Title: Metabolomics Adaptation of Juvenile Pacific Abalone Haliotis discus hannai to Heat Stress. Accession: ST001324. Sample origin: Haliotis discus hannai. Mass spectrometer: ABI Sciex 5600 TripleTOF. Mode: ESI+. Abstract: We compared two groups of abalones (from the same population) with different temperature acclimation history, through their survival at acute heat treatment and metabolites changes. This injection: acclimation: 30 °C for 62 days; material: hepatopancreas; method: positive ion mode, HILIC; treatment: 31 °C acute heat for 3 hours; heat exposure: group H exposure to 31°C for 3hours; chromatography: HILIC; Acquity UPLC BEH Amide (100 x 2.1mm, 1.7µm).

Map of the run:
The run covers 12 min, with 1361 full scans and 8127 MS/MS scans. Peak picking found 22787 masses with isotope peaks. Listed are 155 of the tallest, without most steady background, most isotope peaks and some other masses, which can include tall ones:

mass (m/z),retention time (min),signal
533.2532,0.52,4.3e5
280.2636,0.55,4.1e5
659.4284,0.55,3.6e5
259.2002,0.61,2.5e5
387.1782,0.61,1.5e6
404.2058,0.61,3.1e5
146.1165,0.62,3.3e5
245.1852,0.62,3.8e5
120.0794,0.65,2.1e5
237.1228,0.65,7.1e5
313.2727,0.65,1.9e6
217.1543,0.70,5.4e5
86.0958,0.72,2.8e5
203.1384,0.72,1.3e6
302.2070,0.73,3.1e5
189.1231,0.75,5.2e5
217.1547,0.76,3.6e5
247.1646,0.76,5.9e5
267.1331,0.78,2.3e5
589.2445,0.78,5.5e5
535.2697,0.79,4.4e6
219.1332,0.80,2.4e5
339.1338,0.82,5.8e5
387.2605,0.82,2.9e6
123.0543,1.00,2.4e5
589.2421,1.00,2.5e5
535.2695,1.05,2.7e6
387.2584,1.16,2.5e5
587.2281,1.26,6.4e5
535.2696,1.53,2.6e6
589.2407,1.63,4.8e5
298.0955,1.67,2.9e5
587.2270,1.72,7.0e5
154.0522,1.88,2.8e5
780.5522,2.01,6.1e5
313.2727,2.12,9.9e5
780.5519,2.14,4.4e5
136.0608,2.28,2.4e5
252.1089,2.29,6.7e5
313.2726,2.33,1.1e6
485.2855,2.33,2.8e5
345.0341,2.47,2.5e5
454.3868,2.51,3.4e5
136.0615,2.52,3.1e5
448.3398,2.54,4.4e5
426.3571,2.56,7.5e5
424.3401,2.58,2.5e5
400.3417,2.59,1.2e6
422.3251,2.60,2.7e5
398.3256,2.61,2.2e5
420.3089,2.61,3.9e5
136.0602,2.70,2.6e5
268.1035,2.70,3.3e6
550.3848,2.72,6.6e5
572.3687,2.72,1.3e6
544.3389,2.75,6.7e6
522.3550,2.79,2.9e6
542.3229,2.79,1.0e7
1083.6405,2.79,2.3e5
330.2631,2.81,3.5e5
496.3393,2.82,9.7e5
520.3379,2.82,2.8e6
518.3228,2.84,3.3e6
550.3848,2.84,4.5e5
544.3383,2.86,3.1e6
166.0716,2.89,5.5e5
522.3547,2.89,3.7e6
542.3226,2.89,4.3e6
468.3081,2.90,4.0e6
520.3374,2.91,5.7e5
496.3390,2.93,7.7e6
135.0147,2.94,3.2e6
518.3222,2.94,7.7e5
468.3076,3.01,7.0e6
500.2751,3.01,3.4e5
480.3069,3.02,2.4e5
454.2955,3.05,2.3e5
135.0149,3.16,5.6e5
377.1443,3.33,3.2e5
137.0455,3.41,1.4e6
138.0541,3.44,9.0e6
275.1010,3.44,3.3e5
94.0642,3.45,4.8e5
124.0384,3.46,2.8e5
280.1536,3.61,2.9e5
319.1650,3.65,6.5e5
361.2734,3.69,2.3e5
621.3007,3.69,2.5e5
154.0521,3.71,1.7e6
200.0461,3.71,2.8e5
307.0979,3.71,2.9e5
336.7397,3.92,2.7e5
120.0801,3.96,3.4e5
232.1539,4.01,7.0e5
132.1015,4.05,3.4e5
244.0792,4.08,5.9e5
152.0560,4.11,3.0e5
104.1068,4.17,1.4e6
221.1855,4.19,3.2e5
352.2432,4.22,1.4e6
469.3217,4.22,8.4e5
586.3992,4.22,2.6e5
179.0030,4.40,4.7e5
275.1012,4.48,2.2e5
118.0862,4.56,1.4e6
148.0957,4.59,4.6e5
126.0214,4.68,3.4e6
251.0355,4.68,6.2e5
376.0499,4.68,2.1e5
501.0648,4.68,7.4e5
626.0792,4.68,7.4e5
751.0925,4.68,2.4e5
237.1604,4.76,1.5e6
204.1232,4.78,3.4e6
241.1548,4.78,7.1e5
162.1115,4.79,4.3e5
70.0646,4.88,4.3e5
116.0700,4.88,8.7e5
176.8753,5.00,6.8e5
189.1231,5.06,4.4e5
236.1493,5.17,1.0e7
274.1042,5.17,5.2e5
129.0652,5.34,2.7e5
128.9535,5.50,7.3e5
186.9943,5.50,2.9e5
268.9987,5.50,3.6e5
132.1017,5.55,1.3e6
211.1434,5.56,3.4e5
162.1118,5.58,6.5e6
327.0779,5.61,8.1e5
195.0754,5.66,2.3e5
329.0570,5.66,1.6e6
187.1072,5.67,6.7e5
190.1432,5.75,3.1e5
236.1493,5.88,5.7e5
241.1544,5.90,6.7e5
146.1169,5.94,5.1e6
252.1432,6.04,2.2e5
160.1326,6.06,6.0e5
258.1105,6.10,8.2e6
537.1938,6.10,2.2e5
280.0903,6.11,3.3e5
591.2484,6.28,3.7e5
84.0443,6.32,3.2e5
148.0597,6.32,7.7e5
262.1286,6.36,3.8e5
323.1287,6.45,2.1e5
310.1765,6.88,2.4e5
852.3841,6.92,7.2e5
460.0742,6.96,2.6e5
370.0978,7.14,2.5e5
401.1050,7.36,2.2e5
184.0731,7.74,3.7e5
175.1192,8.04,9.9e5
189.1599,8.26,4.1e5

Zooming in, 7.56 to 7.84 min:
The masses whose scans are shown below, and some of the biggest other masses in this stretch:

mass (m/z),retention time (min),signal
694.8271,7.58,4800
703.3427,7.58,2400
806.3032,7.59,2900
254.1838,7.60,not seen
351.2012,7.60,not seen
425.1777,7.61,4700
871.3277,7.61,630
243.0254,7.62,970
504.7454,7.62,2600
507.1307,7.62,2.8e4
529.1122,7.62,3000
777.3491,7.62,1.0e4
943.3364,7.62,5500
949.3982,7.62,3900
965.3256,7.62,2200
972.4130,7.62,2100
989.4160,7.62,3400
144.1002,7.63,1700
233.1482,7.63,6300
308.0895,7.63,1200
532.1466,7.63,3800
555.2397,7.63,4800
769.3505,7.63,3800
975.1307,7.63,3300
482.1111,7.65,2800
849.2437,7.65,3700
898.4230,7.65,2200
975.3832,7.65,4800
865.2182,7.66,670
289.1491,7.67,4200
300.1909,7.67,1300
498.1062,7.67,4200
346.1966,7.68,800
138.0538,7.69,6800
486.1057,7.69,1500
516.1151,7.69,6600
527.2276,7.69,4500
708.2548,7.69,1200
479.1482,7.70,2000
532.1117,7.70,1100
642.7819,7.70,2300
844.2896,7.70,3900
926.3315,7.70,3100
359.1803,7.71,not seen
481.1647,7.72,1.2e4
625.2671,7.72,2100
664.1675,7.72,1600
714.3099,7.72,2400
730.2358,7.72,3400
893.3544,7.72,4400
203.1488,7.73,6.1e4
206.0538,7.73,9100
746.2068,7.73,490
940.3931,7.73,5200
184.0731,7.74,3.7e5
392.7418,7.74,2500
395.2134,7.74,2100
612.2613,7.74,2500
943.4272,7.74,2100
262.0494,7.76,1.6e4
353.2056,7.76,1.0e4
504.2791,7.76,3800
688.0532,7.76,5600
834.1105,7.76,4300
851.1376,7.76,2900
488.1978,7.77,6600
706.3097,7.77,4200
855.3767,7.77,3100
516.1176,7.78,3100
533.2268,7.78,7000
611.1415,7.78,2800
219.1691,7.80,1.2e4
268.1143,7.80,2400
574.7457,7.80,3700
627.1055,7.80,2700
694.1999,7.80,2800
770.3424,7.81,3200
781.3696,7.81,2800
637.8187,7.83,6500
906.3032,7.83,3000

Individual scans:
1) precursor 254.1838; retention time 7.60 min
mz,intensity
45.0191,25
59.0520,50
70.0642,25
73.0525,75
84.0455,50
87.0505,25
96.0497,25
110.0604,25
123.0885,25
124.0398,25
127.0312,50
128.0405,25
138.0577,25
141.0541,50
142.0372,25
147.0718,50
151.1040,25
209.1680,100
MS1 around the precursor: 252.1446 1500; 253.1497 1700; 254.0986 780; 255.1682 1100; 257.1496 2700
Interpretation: Small ions: 70.0642 C4H8N+. Often a marker: 70.0642 (proline immonium); isomers are possible.

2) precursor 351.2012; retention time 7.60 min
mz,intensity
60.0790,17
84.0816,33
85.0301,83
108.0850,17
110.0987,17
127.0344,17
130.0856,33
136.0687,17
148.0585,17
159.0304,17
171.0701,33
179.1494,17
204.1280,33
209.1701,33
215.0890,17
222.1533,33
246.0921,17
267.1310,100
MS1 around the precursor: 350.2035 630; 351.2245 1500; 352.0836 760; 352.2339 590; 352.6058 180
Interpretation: Small ions: 110.0987 C7H12N+, 85.0301 C4H5O2+, 84.0816 C5H10N+. Often a marker: 85.0301 (the acylcarnitine marker), 84.0816 (lysine or pipecolate immonium); isomers are possible.

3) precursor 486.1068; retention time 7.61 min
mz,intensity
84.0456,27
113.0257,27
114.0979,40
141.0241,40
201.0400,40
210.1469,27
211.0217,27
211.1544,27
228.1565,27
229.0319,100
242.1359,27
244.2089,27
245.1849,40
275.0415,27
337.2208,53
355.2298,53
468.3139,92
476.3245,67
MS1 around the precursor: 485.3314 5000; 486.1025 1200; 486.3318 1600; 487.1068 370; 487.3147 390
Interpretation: Small ions: 113.0257 C5H5O3+, 84.0456 C4H6NO+. Often a marker: 84.0456 (glutamate or glutamine fragment); isomers are possible. The spectrum may be mixed.

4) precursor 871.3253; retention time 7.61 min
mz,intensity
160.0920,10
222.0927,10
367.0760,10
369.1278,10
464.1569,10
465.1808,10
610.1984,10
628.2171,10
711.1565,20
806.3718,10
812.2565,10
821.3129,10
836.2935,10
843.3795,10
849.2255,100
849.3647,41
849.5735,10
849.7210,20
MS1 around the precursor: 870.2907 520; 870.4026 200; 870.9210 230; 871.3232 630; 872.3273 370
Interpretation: Neutral losses: H2O + NH3 to 836.2935, C3H9N to 812.2565.

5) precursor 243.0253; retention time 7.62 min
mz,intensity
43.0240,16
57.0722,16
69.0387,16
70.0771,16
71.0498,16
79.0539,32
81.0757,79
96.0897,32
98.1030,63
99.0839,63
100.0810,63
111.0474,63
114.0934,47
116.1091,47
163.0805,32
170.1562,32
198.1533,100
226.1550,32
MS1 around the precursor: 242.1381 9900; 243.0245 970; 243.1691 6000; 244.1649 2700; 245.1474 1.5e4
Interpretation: No confident match or formula. The spectrum may be mixed.

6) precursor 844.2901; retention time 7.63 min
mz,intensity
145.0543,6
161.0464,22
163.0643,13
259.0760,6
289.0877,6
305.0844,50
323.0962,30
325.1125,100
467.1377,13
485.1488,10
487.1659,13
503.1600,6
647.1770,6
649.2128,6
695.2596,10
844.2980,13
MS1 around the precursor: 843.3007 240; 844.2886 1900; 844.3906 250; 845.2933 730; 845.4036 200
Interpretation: Ion formula probably C30H54NO26+. Confidence 0.82.
Peak formulas, by exact mass:
m/z 161.0464 C6H9O5+
m/z 259.0760 C18H11O2+
m/z 289.0877 C19H13O3+
m/z 305.0844 C19H13O4+
m/z 487.1659 C18H31O15+
m/z 503.1600 C18H31O16+
m/z 649.2128 C20H41O23+ (loss of C10H13NO3)
m/z 695.2596 C26H47O21+ (loss of C4H7NO5)
m/z 844.2980 precursor

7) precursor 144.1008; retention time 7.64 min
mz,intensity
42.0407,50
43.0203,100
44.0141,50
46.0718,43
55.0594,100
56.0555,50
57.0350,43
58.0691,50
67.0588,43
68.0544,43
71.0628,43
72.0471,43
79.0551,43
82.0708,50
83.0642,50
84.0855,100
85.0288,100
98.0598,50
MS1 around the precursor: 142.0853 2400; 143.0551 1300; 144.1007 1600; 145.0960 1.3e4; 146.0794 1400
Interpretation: Ion formula probably C7H14NO2+. Much of the strong signal is not assigned to this ion.

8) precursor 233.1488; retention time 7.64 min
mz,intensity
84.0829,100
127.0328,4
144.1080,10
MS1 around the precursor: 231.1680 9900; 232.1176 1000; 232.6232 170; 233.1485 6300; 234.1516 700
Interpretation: Ion formula probably C10H21N2O4+. Confidence 0.81.
Peak formulas, by exact mass:
m/z 84.0829 C5H10N+ (loss of C5H11NO4)

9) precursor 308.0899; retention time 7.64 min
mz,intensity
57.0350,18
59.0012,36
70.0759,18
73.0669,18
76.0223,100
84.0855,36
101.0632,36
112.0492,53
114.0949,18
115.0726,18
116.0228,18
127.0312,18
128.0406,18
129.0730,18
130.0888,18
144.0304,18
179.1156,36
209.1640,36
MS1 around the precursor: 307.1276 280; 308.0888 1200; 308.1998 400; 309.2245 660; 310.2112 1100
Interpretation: Small ions: 130.0888 C6H12NO2+, 73.0669 C4H9O+, 57.0350 C3H5O+.

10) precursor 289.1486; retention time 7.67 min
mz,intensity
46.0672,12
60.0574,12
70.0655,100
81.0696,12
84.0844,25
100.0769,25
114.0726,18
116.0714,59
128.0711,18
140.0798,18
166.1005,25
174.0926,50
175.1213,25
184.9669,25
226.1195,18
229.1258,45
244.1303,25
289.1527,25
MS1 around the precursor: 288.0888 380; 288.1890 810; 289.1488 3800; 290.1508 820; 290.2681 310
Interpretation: Neutral losses: CH3NO to 244.1303. Small ions: 116.0714 C5H10NO2+, 70.0655 C4H8N+. Often a marker: 70.0655 (proline immonium); isomers are possible.

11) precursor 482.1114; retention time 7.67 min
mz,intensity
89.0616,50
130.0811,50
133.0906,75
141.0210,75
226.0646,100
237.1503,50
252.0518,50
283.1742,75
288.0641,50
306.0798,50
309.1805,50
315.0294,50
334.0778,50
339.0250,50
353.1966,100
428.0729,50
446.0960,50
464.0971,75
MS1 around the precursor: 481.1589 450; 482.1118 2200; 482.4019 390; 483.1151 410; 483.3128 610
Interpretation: Neutral losses: 2 H2O to 446.0960. Small ions: 89.0616 C4H9O2+. Often a marker: 89.0616 (polyethylene glycol unit); isomers are possible.

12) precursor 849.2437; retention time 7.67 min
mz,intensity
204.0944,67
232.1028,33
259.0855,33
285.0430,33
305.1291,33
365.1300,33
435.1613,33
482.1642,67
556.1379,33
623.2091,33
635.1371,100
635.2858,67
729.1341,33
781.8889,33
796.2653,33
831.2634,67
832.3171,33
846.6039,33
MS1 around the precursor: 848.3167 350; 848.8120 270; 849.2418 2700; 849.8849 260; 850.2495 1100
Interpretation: Ion formula probably C30H50NaO26+. Another ion of the same compound would help confirm this.

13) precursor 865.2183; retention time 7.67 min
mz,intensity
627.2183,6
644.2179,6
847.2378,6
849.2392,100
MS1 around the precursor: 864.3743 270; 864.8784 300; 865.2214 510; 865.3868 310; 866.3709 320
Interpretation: Ion formula probably C30H50KO26+. Another ion of the same compound would help confirm this. Much of the strong signal is not assigned to this ion. The spectrum may be mixed.

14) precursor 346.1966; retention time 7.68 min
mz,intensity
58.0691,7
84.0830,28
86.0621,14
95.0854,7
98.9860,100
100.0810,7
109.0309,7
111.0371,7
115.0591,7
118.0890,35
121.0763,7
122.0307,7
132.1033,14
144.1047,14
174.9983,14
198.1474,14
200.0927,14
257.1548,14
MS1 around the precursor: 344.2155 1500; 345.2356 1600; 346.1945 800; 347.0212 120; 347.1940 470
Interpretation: Small ions: 86.0621 C4H8NO+, 84.0830 C5H10N+. Often a marker: 84.0830 (lysine or pipecolate immonium); isomers are possible.

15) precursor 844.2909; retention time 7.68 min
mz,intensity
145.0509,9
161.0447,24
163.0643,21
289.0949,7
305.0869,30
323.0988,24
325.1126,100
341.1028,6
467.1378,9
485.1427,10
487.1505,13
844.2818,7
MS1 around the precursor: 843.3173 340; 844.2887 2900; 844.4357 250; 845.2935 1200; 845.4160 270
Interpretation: Ion formula probably C30H54NO26+. This scan alone may not settle the call. Confidence 0.80.
Peak formulas, by exact mass:
m/z 145.0509 C6H9O4+
m/z 161.0447 C6H9O5+
m/z 289.0949 C12H17O8+
m/z 305.0869 C12H17O9+
m/z 323.0988 C12H19O10+
m/z 341.1028 C19H17O6+
m/z 487.1505 C14H31O18+

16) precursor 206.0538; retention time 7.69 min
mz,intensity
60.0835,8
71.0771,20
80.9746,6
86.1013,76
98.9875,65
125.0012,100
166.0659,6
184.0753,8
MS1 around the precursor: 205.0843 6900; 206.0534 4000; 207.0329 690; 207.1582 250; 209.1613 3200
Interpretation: Tentatively Phosphocholine, C[N+](C)(C)CCOP(=O)([O-])O (C5H14NO4P, [M+Na]+).

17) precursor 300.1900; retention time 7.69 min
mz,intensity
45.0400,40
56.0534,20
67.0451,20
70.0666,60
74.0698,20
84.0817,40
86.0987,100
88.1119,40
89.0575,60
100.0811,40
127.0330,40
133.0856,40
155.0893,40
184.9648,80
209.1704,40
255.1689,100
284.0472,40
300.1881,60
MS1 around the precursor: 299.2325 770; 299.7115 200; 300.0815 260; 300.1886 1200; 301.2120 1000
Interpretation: Small ions: 88.1119 C5H14N+, 86.0987 C5H12N+, 84.0817 C5H10N+, 70.0666 C4H8N+. Often a marker: 86.0987 (leucine or isoleucine immonium), 84.0817 (lysine or pipecolate immonium), 70.0666 (proline immonium); isomers are possible.

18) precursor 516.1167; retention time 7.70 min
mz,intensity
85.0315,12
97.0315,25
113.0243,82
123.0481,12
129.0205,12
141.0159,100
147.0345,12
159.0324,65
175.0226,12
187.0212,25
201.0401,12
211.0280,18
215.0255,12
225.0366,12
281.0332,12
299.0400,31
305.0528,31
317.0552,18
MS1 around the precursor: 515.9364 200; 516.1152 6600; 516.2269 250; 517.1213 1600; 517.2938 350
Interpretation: Small ions: 113.0243 C5H5O3+.

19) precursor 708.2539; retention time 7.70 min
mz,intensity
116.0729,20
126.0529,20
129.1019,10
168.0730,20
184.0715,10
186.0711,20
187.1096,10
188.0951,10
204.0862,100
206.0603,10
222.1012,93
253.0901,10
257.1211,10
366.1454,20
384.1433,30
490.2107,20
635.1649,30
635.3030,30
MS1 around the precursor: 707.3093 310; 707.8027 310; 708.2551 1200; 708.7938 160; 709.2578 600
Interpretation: Ion formula probably C26H46NO21+.

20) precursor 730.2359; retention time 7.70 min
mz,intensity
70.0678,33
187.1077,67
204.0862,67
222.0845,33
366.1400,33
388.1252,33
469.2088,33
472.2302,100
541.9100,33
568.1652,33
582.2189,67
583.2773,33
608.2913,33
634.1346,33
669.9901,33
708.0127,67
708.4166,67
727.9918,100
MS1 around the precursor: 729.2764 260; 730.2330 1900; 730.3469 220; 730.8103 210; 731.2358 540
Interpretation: Elutes with scan 19, and together they fit one molecule, C26H45NO21, as [M+H]+ there and [M+Na]+ here. That would make the ion C26H45NNaO21+.

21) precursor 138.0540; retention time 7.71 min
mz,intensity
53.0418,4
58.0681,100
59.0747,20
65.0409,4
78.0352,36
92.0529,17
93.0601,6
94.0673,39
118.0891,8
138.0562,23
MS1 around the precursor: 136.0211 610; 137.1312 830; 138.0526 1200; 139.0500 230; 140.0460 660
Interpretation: Ion formula C7H8NO2+; adduct and structure open. Much of the strong signal is not assigned to this ion.

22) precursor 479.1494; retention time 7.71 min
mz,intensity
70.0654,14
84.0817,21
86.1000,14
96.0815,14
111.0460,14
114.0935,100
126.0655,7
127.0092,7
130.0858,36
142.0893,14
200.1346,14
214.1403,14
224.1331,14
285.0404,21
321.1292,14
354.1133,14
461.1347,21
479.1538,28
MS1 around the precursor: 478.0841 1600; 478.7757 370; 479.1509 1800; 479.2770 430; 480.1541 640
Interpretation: Small ions: 114.0935 C6H12NO+, 111.0460 C6H7O2+, 84.0817 C5H10N+, 70.0654 C4H8N+. Often a marker: 84.0817 (lysine or pipecolate immonium); isomers are possible.

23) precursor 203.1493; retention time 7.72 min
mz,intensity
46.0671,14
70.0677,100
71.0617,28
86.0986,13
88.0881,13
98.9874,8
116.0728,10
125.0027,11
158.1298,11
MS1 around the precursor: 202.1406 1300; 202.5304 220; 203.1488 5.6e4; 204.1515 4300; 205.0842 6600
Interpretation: Ion formula C8H19N4O2+; adduct and structure open. Much of the strong signal is not assigned to this ion.

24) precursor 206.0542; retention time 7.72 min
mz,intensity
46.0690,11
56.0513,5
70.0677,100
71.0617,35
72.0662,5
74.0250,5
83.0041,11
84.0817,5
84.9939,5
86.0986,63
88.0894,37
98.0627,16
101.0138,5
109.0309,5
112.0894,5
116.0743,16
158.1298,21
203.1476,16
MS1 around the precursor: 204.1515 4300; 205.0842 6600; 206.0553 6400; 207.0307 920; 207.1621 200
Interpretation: Ion formula probably C5H14NNaO4P+. This spectrum alone may not be enough to confirm it. Much of the strong signal is not assigned to this ion.

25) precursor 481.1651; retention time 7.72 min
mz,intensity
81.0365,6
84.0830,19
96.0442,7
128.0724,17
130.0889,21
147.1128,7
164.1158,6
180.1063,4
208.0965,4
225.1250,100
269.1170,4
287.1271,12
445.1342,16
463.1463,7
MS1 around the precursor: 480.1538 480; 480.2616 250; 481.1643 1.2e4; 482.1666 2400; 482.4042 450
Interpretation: Small ions: 147.1128 C6H15N2O2+, 130.0889 C6H12NO2+, 84.0830 C5H10N+. Often a marker: 84.0830 (lysine or pipecolate immonium); isomers are possible.

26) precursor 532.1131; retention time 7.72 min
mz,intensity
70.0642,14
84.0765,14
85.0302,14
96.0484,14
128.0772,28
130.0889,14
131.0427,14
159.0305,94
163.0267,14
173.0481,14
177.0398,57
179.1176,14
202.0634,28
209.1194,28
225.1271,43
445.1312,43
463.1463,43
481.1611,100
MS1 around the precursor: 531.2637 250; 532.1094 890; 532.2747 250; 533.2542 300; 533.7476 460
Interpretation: Small ions: 130.0889 C6H12NO2+, 85.0302 C4H5O2+, 70.0642 C4H8N+.

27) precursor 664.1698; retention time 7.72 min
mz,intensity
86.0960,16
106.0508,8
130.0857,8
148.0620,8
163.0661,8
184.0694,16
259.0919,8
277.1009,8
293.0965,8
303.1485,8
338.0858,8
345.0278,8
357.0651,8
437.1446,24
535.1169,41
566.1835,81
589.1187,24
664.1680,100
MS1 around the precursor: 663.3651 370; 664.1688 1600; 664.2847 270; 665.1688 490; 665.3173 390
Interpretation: Small ions: 106.0508 C3H8NO3+, 86.0960 C5H12N+. Often a marker: 86.0960 (leucine or isoleucine immonium); isomers are possible.

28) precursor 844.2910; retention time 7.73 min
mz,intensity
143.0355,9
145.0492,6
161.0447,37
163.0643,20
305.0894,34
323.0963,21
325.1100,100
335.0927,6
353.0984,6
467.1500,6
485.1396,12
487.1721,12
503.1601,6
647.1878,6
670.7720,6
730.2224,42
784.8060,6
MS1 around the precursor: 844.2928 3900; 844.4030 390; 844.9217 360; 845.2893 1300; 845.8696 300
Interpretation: Ion formula probably C30H54NO26+. Confidence 0.57.
Peak formulas, by exact mass:
m/z 143.0355 C6H7O4+
m/z 145.0492 C6H9O4+
m/z 161.0447 C6H9O5+
m/z 305.0894 C12H17O9+
m/z 325.1100 C19H17O5+
m/z 335.0927 C20H15O5+
m/z 485.1396 C14H29O18+
m/z 487.1721 C18H31O15+
m/z 503.1601 C18H31O16+
m/z 647.1878 C20H39O23+ (loss of C10H15NO3)

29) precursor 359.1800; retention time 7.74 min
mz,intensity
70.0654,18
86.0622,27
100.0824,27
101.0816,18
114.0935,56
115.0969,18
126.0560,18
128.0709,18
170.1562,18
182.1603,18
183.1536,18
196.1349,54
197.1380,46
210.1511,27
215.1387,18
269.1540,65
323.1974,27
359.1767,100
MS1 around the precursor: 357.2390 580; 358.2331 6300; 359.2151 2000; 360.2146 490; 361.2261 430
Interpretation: Small ions: 114.0935 C6H12NO+, 101.0816 C3H9N4+, 86.0622 C4H8NO+, 70.0654 C4H8N+. Often a marker: 70.0654 (proline immonium); isomers are possible.

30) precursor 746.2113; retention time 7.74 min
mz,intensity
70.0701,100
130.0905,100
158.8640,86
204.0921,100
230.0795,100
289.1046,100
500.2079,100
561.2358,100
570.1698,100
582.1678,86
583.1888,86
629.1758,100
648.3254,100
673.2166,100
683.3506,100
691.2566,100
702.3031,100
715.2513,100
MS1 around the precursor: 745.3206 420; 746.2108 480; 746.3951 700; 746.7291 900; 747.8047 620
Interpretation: Comes out with scan 19, and together they fit one molecule, C26H45NO21, as [M+H]+ there and [M+K]+ here. That would make the ion C26H45KNO21+.

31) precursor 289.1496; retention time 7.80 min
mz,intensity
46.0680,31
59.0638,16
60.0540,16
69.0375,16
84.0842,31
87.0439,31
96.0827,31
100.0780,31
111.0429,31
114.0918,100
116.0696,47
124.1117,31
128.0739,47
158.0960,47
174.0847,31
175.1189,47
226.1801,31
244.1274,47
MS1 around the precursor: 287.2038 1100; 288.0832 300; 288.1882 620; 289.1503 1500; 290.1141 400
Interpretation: Small ions: 100.0780 C5H10NO+, 96.0827 C6H10N+, 87.0439 C4H7O2+.

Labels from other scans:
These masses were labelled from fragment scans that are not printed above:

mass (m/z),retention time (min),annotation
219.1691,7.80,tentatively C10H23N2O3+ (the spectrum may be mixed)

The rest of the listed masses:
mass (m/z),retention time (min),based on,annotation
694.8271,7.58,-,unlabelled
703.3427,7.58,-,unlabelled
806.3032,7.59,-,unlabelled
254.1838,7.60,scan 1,unlabelled
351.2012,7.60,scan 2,unlabelled
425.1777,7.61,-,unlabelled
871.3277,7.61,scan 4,unlabelled
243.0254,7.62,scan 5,unlabelled
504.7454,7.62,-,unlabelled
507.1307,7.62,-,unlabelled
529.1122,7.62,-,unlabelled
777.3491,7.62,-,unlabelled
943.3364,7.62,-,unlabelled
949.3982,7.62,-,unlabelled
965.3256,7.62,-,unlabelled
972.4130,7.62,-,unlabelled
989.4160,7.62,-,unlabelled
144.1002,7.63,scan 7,tentatively C7H14NO2+ (the spectrum may be mixed)
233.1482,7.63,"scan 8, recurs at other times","tentatively C10H21N2O4+ (perhaps background, or a peak's tail)"
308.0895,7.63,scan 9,unlabelled
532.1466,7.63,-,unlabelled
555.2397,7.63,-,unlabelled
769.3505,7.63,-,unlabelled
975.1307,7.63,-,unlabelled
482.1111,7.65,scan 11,unlabelled
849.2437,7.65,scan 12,tentatively C30H50NaO26+
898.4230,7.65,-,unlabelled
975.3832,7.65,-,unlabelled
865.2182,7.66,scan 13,tentatively C30H50KO26+ (the spectrum may be mixed)
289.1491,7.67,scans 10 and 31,unlabelled
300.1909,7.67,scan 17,unlabelled
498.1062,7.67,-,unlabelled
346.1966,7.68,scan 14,unlabelled
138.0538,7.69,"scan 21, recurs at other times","probably C7H8NO2+ (the spectrum may be mixed) (perhaps background, or a peak's tail)"
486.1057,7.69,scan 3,unlabelled
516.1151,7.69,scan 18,unlabelled
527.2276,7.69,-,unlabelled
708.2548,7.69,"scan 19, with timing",probably [M+H]+ of the molecule that gives 730.2358 (tentatively C26H45NO21)
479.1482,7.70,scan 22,unlabelled
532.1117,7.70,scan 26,unlabelled
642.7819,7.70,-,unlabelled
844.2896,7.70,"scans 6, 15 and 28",tentatively C30H54NO26+
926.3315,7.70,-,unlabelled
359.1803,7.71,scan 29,unlabelled
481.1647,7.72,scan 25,unlabelled
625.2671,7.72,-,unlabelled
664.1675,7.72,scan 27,unlabelled
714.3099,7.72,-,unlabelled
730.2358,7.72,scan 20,"tentatively C26H45NNaO21+, which with 708.2548 and 746.2068 fits [M+Na]+ of C26H45NO21"
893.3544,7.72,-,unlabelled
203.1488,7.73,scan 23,probably C8H19N4O2+ (the spectrum may be mixed)
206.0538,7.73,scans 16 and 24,"tentatively Phosphocholine, C5H14NO4P [M+Na]+"
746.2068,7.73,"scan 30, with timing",probably [M+K]+ of the molecule that gives 730.2358 (tentatively C26H45NO21)
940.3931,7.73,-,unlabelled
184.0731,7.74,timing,probably [M+H]+ of the molecule that gives 206.0538 (tentatively Phosphocholine)
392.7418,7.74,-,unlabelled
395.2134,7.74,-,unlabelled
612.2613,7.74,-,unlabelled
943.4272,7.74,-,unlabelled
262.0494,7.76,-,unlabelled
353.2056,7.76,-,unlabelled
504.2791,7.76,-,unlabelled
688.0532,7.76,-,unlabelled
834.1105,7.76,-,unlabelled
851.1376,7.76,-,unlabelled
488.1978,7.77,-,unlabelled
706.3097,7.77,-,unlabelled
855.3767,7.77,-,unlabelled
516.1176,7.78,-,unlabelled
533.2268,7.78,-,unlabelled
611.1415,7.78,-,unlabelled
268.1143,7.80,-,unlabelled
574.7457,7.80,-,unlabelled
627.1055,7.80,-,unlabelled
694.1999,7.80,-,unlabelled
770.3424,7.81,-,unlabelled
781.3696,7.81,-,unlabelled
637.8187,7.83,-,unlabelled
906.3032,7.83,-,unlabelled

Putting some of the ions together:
- At 7.72 min, 3 masses probably come from one molecule, C26H45NO21: 730.2358 [M+Na]+, 708.2548 [M+H]+ and 746.2068 [M+K]+.
- At 7.73 min, 2 masses probably come from one molecule, tentatively Phosphocholine (C5H14NO4P): 206.0538 [M+Na]+ and 184.0731 [M+H]+.